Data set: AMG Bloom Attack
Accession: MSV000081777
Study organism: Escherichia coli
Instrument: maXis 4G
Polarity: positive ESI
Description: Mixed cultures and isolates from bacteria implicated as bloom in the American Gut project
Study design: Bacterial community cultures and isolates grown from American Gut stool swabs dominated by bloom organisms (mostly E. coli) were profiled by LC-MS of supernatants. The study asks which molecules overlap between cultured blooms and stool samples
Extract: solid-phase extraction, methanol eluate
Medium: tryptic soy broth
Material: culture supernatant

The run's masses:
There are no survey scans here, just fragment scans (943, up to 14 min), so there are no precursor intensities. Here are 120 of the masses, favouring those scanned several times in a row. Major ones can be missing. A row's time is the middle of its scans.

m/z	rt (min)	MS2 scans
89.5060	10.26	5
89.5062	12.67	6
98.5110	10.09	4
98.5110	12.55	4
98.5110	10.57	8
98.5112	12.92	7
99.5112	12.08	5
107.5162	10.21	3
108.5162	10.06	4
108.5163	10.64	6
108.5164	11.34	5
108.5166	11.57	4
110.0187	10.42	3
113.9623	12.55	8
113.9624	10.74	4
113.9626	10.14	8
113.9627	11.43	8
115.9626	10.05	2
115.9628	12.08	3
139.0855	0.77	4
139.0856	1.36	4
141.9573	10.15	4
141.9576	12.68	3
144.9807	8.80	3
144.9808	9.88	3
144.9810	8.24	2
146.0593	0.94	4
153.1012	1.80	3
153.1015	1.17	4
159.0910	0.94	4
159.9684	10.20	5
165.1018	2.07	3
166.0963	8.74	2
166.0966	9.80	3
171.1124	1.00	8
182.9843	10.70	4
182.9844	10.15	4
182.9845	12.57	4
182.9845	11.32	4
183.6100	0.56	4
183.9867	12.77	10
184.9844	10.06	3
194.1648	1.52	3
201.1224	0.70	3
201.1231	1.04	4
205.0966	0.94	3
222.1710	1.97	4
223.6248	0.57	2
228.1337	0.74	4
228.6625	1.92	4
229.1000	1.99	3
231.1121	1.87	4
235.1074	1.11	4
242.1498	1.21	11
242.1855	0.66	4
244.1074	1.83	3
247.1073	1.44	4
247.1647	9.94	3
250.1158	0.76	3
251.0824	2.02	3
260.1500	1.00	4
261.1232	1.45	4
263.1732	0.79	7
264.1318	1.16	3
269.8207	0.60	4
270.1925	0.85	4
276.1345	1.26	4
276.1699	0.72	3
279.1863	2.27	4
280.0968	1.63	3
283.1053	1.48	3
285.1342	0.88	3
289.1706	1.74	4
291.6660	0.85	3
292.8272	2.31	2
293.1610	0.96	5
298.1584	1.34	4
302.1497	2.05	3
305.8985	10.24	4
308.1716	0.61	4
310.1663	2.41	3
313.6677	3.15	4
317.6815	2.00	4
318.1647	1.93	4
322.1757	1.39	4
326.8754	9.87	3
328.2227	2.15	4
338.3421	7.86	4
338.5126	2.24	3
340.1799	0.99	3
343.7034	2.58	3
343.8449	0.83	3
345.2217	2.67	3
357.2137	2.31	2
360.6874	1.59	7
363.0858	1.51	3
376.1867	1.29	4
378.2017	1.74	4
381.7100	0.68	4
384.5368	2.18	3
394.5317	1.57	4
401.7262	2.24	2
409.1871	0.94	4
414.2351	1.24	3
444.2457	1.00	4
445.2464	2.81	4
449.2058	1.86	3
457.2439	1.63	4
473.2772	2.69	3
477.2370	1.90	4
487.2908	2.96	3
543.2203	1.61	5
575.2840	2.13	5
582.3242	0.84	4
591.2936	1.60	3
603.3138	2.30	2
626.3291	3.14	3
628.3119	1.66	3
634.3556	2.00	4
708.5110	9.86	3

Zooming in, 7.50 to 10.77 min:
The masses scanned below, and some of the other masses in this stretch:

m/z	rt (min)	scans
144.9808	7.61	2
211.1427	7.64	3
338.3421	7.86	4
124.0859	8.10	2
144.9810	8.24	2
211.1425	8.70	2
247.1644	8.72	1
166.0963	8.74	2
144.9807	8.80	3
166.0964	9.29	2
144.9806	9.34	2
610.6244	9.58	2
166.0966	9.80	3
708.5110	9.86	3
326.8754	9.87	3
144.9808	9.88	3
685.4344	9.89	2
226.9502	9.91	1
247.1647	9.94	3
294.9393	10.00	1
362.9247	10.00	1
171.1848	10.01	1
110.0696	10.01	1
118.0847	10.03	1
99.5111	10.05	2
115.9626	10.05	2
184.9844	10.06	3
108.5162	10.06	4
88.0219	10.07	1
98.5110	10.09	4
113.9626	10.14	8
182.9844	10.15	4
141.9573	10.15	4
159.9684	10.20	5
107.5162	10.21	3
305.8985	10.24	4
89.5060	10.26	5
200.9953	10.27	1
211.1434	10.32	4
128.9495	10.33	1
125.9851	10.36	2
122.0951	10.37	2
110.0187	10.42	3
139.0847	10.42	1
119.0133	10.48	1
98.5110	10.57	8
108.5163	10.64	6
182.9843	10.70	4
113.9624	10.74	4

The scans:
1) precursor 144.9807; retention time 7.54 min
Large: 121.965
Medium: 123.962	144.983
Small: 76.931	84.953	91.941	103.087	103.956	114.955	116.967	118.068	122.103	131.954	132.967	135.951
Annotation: Reads as inorganic or metal-containing ion.

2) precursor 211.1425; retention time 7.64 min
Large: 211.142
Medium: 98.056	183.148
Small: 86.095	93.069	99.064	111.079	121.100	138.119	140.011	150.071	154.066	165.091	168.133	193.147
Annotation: Ion formula C11H19N2O2+; adduct and structure open. A better scan would help confirm this.

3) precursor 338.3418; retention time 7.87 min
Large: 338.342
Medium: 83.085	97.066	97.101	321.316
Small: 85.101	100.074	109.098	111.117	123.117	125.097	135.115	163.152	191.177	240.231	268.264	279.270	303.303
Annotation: Tentatively the lipid FA 22:1 amide (C22H43NO, [M+H]+).
Assigned peaks:
- 338.342 = C22H44NO+ precursor
- 321.316 = C22H41O+
- 303.303 = C22H39+
- 279.270 = C19H35O+
- 268.264 = C17H34NO+
- 240.231 = C15H30NO+
- 135.115 = C10H15+
- 125.097 = C8H13O+
- 123.117 = C9H15+
- 111.117 = C8H15+
- 100.074 = C5H10NO+
- 97.101 = C7H13+
- 97.066 = C6H9O+
- 85.101 = C6H13+
- 83.085 = C6H11+

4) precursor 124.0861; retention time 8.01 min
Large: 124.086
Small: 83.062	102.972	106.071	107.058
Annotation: Ion formula probably C6H10N3+.

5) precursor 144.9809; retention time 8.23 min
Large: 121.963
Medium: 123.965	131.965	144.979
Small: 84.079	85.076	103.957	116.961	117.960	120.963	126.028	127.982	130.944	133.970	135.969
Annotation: Reads as inorganic or metal-containing ion.

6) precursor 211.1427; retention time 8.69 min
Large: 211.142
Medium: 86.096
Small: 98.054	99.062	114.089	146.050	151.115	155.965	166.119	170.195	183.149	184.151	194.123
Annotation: Ion formula C11H19N2O2+; adduct and structure open. A better scan would help confirm this.

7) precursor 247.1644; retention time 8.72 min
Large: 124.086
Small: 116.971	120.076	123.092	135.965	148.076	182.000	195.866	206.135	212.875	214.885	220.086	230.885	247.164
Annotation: Ion formula probably C12H19N6+. A better scan would help confirm this.
Assigned peaks:
- 247.164 = C12H19N6+ precursor
- 124.086 = C6H10N3+
- 123.092 = C7H11N2+

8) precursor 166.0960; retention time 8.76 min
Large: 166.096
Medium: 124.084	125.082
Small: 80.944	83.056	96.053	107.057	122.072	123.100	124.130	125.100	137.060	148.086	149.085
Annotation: Ion formula probably C8H12N3O+. A better scan would help confirm this.

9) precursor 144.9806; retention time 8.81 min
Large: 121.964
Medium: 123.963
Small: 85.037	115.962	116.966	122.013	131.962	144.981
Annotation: Reads as inorganic or metal-containing ion.

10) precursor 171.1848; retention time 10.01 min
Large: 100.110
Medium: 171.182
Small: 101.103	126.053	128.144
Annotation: Ion formula C10H23N2+; adduct and structure open. A better scan would help confirm this. Much of the strong signal is not assigned to this ion.

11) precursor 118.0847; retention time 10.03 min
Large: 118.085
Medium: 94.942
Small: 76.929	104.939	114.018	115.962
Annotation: Reads as inorganic or metal-containing ion. A better scan would help confirm this.

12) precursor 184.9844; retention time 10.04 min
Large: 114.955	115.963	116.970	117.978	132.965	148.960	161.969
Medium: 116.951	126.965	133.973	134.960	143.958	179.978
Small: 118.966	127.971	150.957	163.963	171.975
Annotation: Reads as inorganic or metal-containing ion.

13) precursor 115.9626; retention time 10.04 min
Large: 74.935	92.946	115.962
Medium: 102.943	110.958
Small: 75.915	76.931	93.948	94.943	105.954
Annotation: Reads as inorganic or metal-containing ion. A better scan would help confirm this.

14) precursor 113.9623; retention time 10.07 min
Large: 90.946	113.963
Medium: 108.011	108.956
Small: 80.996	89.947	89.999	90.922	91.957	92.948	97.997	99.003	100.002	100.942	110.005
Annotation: Reads as inorganic or metal-containing ion.

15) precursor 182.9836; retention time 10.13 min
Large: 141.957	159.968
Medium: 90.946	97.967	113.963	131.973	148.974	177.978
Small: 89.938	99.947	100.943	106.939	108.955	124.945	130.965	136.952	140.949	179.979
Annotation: Reads as inorganic or metal-containing ion.

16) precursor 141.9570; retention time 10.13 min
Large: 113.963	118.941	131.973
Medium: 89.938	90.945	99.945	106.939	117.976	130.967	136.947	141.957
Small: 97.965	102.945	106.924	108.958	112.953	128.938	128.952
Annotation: Reads as inorganic or metal-containing ion.

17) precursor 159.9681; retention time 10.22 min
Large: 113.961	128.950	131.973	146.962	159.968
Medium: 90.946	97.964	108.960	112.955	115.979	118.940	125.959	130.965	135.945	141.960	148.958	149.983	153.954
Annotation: Reads as inorganic or metal-containing ion.

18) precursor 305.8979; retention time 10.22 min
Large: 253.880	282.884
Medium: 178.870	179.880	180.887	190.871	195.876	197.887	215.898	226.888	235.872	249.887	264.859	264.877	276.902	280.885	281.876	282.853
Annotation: Reads as inorganic or metal-containing ion. A better scan would help confirm this.

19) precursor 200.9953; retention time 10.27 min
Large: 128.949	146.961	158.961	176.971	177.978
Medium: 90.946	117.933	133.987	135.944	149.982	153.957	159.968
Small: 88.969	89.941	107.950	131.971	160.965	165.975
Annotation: Reads as inorganic or metal-containing ion.

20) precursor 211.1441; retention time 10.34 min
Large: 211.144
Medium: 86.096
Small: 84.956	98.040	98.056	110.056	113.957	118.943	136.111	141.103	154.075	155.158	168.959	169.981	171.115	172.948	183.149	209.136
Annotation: Ion formula probably C11H19N2O2+.

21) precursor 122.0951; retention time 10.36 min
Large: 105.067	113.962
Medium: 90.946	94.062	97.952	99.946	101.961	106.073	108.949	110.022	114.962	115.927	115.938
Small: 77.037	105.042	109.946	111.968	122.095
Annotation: Ion formula C8H12N+; adduct and structure open. A better scan would help confirm this. Much of the strong signal is not assigned to this ion.

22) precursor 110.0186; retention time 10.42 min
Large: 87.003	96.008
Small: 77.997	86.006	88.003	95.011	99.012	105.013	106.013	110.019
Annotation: Reads as inorganic or metal-containing ion.

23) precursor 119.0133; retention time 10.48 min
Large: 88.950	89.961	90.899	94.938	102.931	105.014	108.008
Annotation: Reads as inorganic or metal-containing ion. A better scan would help confirm this.

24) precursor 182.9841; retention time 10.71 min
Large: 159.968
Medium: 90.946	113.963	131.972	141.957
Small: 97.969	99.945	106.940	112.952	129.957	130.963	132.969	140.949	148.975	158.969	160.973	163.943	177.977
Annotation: Reads as inorganic or metal-containing ion. A better scan would help confirm this.

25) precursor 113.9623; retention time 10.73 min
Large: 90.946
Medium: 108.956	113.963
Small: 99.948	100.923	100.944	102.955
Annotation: Probably not a sample metabolite as such: iron adduct ion, FeC2H4NO+. A better scan would help confirm this.

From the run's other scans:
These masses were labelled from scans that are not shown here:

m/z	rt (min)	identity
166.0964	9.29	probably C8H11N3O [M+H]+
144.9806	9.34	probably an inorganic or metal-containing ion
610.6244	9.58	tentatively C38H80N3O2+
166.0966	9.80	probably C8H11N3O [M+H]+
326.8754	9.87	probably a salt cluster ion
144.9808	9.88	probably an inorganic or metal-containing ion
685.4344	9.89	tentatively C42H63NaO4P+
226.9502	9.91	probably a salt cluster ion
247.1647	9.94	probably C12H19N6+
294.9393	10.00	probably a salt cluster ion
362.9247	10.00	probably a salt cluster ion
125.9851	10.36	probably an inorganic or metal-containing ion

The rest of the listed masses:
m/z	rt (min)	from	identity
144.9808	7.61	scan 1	probably an inorganic or metal-containing ion
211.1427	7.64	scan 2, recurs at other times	probably C11H19N2O2+ (perhaps background, or a peak's tail)
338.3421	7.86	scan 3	tentatively FA 22:1 amide, C22H43NO [M+H]+, usually a lab contaminant
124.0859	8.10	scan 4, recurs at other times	tentatively C6H10N3+ (perhaps background, or a peak's tail)
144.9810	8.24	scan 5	probably an inorganic or metal-containing ion
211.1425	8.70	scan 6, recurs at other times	probably C11H19N2O2+ (perhaps background, or a peak's tail)
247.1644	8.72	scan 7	tentatively C12H19N6+
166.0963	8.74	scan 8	tentatively C8H12N3O+
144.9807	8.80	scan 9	probably an inorganic or metal-containing ion
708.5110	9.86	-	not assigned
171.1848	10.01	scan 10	probably C10H23N2+ (the spectrum may be mixed)
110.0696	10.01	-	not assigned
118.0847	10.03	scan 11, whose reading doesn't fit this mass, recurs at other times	not assigned (perhaps background, or a peak's tail)
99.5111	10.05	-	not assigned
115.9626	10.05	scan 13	probably an inorganic or metal-containing ion
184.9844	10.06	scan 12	probably an inorganic or metal-containing ion
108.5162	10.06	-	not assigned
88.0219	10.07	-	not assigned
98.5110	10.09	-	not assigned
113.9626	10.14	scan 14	probably an inorganic or metal-containing ion
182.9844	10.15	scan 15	probably an inorganic or metal-containing ion
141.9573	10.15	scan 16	probably an inorganic or metal-containing ion
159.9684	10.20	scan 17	probably an inorganic or metal-containing ion
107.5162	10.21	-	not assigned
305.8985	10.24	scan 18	probably an inorganic or metal-containing ion
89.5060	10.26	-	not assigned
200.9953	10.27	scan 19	probably an inorganic or metal-containing ion
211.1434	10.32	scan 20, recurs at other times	tentatively C11H19N2O2+ (perhaps background, or a peak's tail)
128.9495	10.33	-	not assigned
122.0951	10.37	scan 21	probably C8H12N+ (the spectrum may be mixed)
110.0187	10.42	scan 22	probably an inorganic or metal-containing ion
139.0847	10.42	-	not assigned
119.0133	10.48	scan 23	probably an inorganic or metal-containing ion
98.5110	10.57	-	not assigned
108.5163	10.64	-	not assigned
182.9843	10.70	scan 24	probably an inorganic or metal-containing ion
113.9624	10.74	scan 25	probably an iron adduct ion